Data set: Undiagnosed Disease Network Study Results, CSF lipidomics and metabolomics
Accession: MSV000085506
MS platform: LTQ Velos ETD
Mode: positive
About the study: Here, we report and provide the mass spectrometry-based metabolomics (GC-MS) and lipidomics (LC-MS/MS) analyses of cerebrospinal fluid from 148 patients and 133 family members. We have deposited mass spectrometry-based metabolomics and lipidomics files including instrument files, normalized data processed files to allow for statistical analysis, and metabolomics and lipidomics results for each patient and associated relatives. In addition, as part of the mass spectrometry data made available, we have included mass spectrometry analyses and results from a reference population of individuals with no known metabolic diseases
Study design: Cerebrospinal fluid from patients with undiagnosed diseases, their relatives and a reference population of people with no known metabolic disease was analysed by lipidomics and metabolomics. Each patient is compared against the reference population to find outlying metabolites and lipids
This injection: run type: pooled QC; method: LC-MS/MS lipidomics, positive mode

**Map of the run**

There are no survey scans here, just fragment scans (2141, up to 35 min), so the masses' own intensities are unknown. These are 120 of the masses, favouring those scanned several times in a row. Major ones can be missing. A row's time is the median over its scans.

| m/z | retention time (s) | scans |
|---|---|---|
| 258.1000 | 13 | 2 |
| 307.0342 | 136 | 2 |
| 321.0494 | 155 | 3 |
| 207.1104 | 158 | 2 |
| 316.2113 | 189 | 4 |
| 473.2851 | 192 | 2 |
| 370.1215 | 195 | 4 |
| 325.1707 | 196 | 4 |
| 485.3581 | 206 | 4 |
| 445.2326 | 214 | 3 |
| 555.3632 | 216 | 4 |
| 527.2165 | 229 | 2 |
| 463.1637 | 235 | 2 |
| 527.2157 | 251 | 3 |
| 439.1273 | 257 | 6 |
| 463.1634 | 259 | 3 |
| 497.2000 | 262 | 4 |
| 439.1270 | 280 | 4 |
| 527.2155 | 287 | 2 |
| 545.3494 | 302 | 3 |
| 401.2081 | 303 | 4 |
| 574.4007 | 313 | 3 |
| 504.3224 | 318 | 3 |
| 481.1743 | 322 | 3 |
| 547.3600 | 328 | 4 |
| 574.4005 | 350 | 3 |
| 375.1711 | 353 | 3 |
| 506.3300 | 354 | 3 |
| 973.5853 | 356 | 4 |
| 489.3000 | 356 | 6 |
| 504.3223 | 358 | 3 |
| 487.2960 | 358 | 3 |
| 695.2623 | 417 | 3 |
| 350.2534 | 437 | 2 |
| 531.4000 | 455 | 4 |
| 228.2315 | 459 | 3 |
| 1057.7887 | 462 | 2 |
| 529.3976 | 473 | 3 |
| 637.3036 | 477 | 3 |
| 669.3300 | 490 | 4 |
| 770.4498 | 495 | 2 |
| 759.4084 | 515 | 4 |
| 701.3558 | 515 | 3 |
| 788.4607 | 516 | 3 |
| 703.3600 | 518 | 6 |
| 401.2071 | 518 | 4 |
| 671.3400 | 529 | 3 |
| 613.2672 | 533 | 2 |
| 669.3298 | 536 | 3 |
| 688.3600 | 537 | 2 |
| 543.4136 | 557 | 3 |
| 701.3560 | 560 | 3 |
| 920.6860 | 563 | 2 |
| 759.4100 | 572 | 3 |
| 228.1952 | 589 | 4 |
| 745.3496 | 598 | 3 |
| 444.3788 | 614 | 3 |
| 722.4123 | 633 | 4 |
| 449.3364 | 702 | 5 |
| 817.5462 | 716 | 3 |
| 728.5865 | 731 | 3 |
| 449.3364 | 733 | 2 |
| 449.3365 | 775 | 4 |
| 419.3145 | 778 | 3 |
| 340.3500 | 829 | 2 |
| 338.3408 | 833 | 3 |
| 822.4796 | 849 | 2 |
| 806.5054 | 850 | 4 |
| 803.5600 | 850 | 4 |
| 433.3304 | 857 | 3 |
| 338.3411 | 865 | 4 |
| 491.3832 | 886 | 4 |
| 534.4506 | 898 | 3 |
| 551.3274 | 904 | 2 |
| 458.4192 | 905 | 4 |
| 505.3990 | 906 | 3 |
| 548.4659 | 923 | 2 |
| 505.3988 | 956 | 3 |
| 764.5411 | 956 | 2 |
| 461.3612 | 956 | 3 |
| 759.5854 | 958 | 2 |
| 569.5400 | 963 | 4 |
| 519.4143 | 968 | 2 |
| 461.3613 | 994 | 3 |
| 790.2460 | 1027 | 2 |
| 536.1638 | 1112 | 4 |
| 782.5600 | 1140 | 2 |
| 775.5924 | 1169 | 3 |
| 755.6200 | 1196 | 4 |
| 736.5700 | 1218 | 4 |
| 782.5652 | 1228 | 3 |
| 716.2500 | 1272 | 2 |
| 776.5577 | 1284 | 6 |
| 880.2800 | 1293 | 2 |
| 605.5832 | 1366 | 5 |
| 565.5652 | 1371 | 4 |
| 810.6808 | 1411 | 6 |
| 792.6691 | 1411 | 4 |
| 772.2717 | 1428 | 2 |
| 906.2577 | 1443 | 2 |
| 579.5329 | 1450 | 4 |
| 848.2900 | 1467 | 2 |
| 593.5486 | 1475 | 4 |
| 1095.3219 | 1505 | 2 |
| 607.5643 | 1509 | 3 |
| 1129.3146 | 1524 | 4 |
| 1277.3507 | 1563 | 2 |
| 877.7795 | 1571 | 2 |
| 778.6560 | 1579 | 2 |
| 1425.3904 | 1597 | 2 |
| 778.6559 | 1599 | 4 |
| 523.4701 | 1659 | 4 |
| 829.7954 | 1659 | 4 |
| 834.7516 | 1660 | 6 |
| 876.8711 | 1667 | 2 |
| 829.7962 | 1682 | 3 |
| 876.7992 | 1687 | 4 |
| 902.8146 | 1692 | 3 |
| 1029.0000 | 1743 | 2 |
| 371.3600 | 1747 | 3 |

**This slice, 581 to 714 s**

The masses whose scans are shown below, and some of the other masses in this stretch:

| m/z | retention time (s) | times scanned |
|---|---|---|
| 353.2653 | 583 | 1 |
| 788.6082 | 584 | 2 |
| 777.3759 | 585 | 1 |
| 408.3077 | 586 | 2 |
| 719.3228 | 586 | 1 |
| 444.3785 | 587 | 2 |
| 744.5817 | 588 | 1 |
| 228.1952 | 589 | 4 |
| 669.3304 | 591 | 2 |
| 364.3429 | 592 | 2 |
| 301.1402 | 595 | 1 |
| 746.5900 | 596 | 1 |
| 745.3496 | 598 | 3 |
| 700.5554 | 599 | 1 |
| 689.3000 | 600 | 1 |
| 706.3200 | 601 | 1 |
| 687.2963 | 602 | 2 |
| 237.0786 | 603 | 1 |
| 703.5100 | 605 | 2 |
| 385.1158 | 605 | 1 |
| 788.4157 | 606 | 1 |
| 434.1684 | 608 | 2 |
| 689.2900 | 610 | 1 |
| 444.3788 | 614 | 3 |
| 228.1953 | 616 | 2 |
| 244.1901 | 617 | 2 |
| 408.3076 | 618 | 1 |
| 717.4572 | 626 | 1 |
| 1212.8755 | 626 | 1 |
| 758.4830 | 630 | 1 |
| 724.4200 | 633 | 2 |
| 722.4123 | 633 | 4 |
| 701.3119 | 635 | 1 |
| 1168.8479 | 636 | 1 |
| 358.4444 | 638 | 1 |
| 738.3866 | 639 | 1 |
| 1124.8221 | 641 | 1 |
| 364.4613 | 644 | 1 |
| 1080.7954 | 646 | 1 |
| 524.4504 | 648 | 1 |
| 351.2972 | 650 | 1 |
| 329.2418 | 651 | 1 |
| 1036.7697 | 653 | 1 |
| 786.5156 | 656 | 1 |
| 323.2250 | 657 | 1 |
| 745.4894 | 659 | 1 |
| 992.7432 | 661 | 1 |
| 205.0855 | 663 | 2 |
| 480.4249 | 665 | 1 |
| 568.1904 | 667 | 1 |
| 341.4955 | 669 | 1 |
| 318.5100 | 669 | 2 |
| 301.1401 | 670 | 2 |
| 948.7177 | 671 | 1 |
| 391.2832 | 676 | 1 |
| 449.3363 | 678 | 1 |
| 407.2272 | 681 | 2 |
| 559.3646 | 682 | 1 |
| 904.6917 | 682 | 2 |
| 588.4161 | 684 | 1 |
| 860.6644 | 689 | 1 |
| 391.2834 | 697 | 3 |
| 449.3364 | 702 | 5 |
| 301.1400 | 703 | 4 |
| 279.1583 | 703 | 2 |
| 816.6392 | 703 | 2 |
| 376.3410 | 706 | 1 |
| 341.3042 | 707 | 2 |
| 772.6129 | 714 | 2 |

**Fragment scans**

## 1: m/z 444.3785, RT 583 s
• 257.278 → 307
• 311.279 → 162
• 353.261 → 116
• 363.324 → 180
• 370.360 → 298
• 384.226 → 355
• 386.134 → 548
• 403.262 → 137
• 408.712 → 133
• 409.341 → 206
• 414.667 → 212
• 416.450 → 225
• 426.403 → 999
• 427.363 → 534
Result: Best ion formula, uncertain: C24H50N3O4+. A better scan would help confirm this. Much of the strong signal is not assigned to this ion.

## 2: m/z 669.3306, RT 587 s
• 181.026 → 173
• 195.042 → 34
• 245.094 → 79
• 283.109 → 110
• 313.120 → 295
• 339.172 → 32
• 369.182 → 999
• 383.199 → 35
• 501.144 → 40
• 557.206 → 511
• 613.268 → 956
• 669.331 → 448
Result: Mass differences fit C4H8 to 613.268. Candidate ion formulas, none certain: C34H55O9P2+ 0.18.

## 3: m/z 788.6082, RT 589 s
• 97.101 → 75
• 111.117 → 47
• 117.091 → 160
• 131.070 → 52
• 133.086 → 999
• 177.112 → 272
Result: [M+NH4]+ of C40H82O13; a weak lead is CCCCCCCCCCCCCCCCOCCOCCOCCOCCOCCOCCOCCOCCOCCOCCOCCOCCO or something close to it. Likely class: Organooxygen compounds.
Peak formulas, by exact mass:
97.101 C7H13+
111.117 C8H15+
117.091 C6H13O2+
131.070 C6H11O3+
133.086 C6H13O3+
177.112 C8H17O4+

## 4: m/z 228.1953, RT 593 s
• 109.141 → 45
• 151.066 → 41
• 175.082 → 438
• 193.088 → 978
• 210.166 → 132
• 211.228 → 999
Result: Best ion formula, uncertain: C13H26NO2+. Much of the strong signal is not assigned to this ion.

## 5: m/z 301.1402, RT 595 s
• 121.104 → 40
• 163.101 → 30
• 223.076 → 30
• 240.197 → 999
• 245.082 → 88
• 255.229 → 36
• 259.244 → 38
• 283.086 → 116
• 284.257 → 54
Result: Ion formula C16H22NaO4+; adduct and structure open. This ion alone may not settle the call.

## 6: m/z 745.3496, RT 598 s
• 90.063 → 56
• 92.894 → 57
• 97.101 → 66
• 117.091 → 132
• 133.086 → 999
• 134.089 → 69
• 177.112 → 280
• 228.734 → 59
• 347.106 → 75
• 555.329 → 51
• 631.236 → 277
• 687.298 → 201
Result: Low-mass fragments fit 133.086 C6H13O3+, 117.091 C6H13O2+, 97.101 C7H13+. Often a marker: 133.086 (polyethylene glycol unit); isomers are possible.

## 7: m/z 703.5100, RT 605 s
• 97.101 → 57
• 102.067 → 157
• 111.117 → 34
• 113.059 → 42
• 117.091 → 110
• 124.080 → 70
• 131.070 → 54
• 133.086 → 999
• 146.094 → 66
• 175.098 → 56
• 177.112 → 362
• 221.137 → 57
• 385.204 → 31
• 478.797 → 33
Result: Low-mass fragments fit 133.086 C6H13O3+, 117.091 C6H13O2+, 97.101 C7H13+. Often a marker: 133.086 (polyethylene glycol unit); isomers are possible.

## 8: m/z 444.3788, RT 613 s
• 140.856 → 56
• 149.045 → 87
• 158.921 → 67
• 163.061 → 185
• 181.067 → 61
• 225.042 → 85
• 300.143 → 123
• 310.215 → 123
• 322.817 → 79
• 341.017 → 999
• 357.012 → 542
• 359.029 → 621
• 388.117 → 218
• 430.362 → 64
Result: Likely siloxane background ion.

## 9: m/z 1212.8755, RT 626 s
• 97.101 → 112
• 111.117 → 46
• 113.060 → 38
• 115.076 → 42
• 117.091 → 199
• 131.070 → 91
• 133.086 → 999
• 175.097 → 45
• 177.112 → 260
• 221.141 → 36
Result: C60H126NO22+; most likely C60H122O22 as [M+NH4]+. No structure assigned.
Chance of each structure for C60H122O22 [M+NH4]+:
0.49 CCCCCCCCCCCCCCCCCCOCCOCCOCCOCCOCCOCCOCCOCCOCCOCCOCCOCCOCCOCCOCCOCCOCCOCCOCCOCCOCCO
0.51 something else
Peak formulas, by exact mass:
97.101 C7H13+
111.117 C8H15+
115.076 C6H11O2+
117.091 C6H13O2+
131.070 C6H11O3+
133.086 C6H13O3+
175.097 C8H15O4+
177.112 C8H17O4+

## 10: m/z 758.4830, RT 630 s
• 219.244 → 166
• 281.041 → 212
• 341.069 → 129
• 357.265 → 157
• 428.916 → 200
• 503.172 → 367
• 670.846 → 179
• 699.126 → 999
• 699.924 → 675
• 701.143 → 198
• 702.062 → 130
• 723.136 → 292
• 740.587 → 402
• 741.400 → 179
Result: Best ion formula, uncertain: C44H64N5O6+. This ion alone may not settle the call. Much of the strong signal is not assigned to this ion.

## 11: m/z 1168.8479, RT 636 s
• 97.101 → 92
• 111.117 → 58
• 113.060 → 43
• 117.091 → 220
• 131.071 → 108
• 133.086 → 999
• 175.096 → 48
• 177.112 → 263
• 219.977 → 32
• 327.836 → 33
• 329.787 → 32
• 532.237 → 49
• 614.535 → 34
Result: C58H122NO21+; most likely C58H118O21 as [M+NH4]+. No structure assigned. Likely class: Organooxygen compounds.
Chance of each structure for C58H118O21 [M+NH4]+:
0.49 CCCCCCCCCCCCCCCCCCOCCOCCOCCOCCOCCOCCOCCOCCOCCOCCOCCOCCOCCOCCOCCOCCOCCOCCOCCOCCO
0.51 something else
Peak formulas, by exact mass:
97.101 C7H13+
111.117 C8H15+
113.060 C6H9O2+
117.091 C6H13O2+
131.071 C6H11O3+
133.086 C6H13O3+
175.096 C8H15O4+
177.112 C8H17O4+

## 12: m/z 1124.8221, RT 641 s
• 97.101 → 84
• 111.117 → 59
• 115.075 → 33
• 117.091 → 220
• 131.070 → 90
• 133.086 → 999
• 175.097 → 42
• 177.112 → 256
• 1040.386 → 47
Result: Best ion formula, uncertain: C56H118NO20+.
Chance of each structure for C56H114O20 [M+NH4]+:
0.45 CCCCCCCCCCCCCCCCCCOCCOCCOCCOCCOCCOCCOCCOCCOCCOCCOCCOCCOCCOCCOCCOCCOCCOCCOCCO
0.55 something else
Peak formulas, by exact mass:
97.101 C7H13+
111.117 C8H15+
117.091 C6H13O2+
131.070 C6H11O3+
133.086 C6H13O3+
175.097 C8H15O4+
177.112 C8H17O4+

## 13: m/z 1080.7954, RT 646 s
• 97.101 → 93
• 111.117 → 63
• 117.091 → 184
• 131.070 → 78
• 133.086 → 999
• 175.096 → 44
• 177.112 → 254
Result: C54H114NO19+; most likely C54H110O19 as [M+NH4]+. No structure assigned. Likely class: Organooxygen compounds.
Chance of each structure for C54H110O19 [M+NH4]+:
0.50 CCCCCCCCCCCCCCCCCCOCCOCCOCCOCCOCCOCCOCCOCCOCCOCCOCCOCCOCCOCCOCCOCCOCCOCCO
0.50 something else
Peak formulas, by exact mass:
97.101 C7H13+
111.117 C8H15+
117.091 C6H13O2+
131.070 C6H11O3+
133.086 C6H13O3+
175.096 C8H15O4+
177.112 C8H17O4+

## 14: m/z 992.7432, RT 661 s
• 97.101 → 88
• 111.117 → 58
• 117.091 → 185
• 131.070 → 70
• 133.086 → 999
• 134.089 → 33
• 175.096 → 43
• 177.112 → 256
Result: C50H106NO17+; most likely C50H102O17 as [M+NH4]+. No structure assigned.
Chance of each structure for C50H102O17 [M+NH4]+:
0.50 CCCCCCCCCCCCCCCCCCOCCOCCOCCOCCOCCOCCOCCOCCOCCOCCOCCOCCOCCOCCOCCOCCO
0.05 CC(C)CCCCCCCCCCCCCCCOCCOCCOCCOCCOCCOCCOCCOCCOCCOCCOCCOCCOCCOCCOCCOCCO
0.45 something else
Peak formulas, by exact mass:
97.101 C7H13+
111.117 C8H15+
117.091 C6H13O2+
131.070 C6H11O3+
133.086 C6H13O3+
175.096 C8H15O4+
177.112 C8H17O4+

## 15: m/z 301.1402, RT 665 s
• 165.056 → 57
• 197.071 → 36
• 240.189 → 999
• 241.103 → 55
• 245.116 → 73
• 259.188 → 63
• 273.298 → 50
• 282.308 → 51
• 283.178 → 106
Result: Best ion formula, uncertain: C16H22NaO4+. This ion alone may not settle the call.

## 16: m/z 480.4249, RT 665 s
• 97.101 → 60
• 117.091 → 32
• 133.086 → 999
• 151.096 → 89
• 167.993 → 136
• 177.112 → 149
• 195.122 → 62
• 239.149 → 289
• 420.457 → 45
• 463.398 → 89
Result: [M+NH4]+ of C26H54O6; a weak lead is 2-[2-[2-[2-(2-hexadecoxyethoxy)ethoxy]ethoxy]ethoxy]ethanol, CCCCCCCCCCCCCCCCOCCOCCOCCOCCOCCO or something close to it. Likely class: Organooxygen compounds.
Peak formulas, by exact mass:
97.101 C7H13+
151.096 C6H15O4+
195.122 C8H19O5+
239.149 C10H23O6+
463.398 C26H55O6+ loss of NH3

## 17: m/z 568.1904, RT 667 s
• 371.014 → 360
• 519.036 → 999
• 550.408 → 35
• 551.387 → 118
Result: Likely siloxane background ion. A better scan would help confirm this.

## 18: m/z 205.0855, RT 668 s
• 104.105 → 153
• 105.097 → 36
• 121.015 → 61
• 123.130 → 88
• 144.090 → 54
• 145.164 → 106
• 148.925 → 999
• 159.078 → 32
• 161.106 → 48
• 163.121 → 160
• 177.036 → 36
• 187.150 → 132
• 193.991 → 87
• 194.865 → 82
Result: Best ion formula, uncertain: C12H13O3+. A better scan would help confirm this. Much of the strong signal is not assigned to this ion.

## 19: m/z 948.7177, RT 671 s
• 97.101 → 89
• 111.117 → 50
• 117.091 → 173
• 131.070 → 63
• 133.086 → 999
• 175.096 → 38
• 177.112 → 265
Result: [M+NH4]+ of C48H98O16; a weak lead is CCCCCCCCCCCCCCCCCCOCCOCCOCCOCCOCCOCCOCCOCCOCCOCCOCCOCCOCCOCCOCCO or something close to it. Likely class: Organooxygen compounds.
Peak formulas, by exact mass:
97.101 C7H13+
111.117 C8H15+
117.091 C6H13O2+
131.070 C6H11O3+
133.086 C6H13O3+
177.112 C8H17O4+

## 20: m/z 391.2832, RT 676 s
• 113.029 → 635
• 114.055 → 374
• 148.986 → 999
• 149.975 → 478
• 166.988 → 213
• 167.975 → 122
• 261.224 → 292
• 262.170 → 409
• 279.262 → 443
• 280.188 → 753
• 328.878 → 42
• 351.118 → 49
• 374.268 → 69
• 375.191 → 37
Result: Best ion formula, uncertain: C24H39O4+. A better scan would help confirm this. Much of the strong signal is not assigned to this ion.

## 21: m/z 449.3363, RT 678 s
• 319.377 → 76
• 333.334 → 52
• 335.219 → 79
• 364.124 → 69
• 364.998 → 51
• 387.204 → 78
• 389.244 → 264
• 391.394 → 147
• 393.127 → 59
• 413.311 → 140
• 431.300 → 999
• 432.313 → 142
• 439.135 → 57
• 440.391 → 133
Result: Best ion formula, uncertain: C26H45N2O4+. A better scan would help confirm this.

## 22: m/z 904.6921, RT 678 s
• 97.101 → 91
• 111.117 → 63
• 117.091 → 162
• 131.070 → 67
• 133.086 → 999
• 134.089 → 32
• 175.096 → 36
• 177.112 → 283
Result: [M+NH4]+ of C46H94O15; a weak lead is CCCCCCCCCCCCCCCCCCOCCOCCOCCOCCOCCOCCOCCOCCOCCOCCOCCOCCOCCOCCO or something close to it.
Peak formulas, by exact mass:
97.101 C7H13+
111.117 C8H15+
117.091 C6H13O2+
131.070 C6H11O3+
133.086 C6H13O3+
177.112 C8H17O4+

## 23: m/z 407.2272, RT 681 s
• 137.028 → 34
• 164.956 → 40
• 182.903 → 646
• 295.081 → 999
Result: Ion formula C20H39O4S2+; adduct and structure open. A better scan would help confirm this. Much of the strong signal is not assigned to this ion.

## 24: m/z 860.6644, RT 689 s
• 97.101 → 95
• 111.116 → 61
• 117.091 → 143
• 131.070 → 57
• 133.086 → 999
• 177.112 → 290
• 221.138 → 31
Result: [M+NH4]+ of C44H90O14; a weak lead is CCCCCCCCCCCCCCCCCCOCCOCCOCCOCCOCCOCCOCCOCCOCCOCCOCCOCCOCCO or something close to it. Likely class: Organooxygen compounds.
Peak formulas, by exact mass:
97.101 C7H13+
111.116 C8H15+
117.091 C6H13O2+
131.070 C6H11O3+
133.086 C6H13O3+
177.112 C8H17O4+

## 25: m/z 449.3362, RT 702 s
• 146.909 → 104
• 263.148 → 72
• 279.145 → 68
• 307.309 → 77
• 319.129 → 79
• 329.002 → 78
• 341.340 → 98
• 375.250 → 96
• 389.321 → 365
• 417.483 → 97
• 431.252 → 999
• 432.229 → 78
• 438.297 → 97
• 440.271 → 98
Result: Best ion formula, uncertain: C26H45N2O4+.

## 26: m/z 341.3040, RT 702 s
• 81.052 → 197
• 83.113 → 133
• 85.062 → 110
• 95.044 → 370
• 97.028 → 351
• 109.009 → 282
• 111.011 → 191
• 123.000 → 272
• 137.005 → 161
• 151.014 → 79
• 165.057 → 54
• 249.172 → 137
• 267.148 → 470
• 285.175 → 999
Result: Best ion formula, uncertain: C21H41O3+. A better scan would help confirm this. Much of the strong signal is not assigned to this ion.

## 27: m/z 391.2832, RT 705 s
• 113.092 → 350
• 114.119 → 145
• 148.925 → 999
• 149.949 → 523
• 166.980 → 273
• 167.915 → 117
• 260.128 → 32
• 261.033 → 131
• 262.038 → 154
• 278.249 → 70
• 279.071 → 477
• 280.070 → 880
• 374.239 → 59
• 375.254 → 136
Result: Best ion formula, uncertain: C24H39O4+. A better scan would help confirm this. Much of the strong signal is not assigned to this ion.

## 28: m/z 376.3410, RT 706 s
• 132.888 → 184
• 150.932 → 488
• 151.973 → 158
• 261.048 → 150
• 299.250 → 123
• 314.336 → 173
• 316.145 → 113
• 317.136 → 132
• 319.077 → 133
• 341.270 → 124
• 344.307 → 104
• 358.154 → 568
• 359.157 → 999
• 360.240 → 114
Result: Best ion formula, uncertain: C21H46NO4+. A better scan would help confirm this. Much of the strong signal is not assigned to this ion.

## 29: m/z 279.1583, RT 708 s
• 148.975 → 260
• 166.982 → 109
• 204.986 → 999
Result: Best ion formula, uncertain: C16H23O4+. Much of the strong signal is not assigned to this ion.

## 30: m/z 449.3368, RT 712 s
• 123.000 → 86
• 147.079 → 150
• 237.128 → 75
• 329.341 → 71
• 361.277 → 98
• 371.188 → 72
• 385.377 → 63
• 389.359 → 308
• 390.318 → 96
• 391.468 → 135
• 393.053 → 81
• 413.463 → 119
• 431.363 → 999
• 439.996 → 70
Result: Ion formula C26H45N2O4+; adduct and structure open. A better scan would help confirm this. Much of the strong signal is not assigned to this ion.

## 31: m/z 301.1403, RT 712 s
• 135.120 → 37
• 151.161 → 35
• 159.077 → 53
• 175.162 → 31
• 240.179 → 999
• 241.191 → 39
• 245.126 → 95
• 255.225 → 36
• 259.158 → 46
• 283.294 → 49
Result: Ion formula C16H22NaO4+; adduct and structure open. A better scan would help confirm this.

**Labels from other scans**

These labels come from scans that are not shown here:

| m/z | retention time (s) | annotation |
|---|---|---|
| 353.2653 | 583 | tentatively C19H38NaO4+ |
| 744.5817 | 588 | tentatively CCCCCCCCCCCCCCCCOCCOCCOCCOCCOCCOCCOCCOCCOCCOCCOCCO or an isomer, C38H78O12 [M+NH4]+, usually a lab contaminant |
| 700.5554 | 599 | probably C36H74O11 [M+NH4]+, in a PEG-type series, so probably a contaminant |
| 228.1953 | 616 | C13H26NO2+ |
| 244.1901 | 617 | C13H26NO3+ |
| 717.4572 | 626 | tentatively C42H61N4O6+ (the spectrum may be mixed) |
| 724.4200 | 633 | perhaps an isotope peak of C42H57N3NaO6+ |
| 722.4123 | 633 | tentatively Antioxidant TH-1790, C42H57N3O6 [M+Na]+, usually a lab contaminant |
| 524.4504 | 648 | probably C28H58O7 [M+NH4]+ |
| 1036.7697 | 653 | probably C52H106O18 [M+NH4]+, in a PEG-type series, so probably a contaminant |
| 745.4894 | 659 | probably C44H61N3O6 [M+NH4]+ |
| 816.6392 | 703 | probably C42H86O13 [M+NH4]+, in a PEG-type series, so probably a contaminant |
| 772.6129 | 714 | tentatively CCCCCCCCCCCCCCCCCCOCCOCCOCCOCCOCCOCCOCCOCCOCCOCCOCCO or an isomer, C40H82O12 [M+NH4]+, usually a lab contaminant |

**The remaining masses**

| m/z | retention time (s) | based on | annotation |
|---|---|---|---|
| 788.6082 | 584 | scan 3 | tentatively CCCCCCCCCCCCCCCCOCCOCCOCCOCCOCCOCCOCCOCCOCCOCCOCCOCCO or an isomer, C40H82O13 [M+NH4]+, usually a lab contaminant |
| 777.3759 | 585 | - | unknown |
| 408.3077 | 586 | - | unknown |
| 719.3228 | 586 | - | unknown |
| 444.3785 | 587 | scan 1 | tentatively C24H50N3O4+ (the spectrum may be mixed) |
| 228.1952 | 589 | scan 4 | tentatively C13H26NO2+ (the spectrum may be mixed) |
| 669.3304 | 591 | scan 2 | unknown |
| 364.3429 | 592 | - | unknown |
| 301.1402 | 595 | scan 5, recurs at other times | probably C16H22NaO4+ (perhaps background, or a peak's tail) |
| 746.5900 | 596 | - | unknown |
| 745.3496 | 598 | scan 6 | unknown |
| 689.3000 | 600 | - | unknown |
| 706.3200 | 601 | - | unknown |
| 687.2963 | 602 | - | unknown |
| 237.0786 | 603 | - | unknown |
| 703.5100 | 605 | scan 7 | unknown |
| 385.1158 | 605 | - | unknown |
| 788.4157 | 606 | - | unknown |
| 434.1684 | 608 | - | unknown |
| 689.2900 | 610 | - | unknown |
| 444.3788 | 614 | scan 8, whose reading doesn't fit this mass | unknown |
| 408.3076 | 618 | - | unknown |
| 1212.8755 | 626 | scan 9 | probably C60H122O22 [M+NH4]+, in a PEG-type series, so probably a contaminant |
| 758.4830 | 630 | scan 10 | tentatively C44H64N5O6+ (the spectrum may be mixed) |
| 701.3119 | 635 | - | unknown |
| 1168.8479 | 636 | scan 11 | probably C58H118O21 [M+NH4]+, in a PEG-type series, so probably a contaminant |
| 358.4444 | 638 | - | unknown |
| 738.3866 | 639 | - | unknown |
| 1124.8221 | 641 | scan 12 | tentatively C56H118NO20+, in a PEG-type series, so probably a contaminant |
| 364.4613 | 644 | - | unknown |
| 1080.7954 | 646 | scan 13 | probably C54H110O19 [M+NH4]+, in a PEG-type series, so probably a contaminant |
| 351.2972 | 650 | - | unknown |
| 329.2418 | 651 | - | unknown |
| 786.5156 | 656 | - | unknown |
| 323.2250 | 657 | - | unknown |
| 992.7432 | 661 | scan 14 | probably C50H102O17 [M+NH4]+, in a PEG-type series, so probably a contaminant |
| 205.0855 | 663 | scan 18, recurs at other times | tentatively C12H13O3+ (the spectrum may be mixed) (perhaps background, or a peak's tail) |
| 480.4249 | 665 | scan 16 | tentatively 2-[2-[2-[2-(2-hexadecoxyethoxy)ethoxy]ethoxy]ethoxy]ethanol or an isomer, C26H54O6 [M+NH4]+, usually a lab contaminant |
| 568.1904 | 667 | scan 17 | probably a siloxane background ion |
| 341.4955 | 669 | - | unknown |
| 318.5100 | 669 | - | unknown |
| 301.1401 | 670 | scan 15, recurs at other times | tentatively C16H22NaO4+ (perhaps background, or a peak's tail) |
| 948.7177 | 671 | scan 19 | tentatively CCCCCCCCCCCCCCCCCCOCCOCCOCCOCCOCCOCCOCCOCCOCCOCCOCCOCCOCCOCCOCCO or an isomer, C48H98O16 [M+NH4]+, usually a lab contaminant |
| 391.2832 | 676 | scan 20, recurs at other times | tentatively C24H39O4+ (the spectrum may be mixed) (perhaps background, or a peak's tail) |
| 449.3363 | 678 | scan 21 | tentatively C26H45N2O4+ |
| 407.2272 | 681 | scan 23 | probably C20H39O4S2+ (the spectrum may be mixed) |
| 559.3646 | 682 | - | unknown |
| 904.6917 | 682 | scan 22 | tentatively CCCCCCCCCCCCCCCCCCOCCOCCOCCOCCOCCOCCOCCOCCOCCOCCOCCOCCOCCOCCO or an isomer, C46H94O15 [M+NH4]+, usually a lab contaminant |
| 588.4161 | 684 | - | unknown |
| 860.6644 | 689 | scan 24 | tentatively CCCCCCCCCCCCCCCCCCOCCOCCOCCOCCOCCOCCOCCOCCOCCOCCOCCOCCOCCO or an isomer, C44H90O14 [M+NH4]+, usually a lab contaminant |
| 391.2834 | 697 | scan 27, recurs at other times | tentatively C24H39O4+ (the spectrum may be mixed) (perhaps background, or a peak's tail) |
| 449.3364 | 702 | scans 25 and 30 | tentatively C26H45N2O4+ |
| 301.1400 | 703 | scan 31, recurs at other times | probably C16H22NaO4+ (perhaps background, or a peak's tail) |
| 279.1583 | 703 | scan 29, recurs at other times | tentatively C16H23O4+ (the spectrum may be mixed) (perhaps background, or a peak's tail) |
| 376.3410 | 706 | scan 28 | tentatively C21H46NO4+ (the spectrum may be mixed) |
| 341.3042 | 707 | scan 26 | tentatively C21H41O3+ (the spectrum may be mixed) |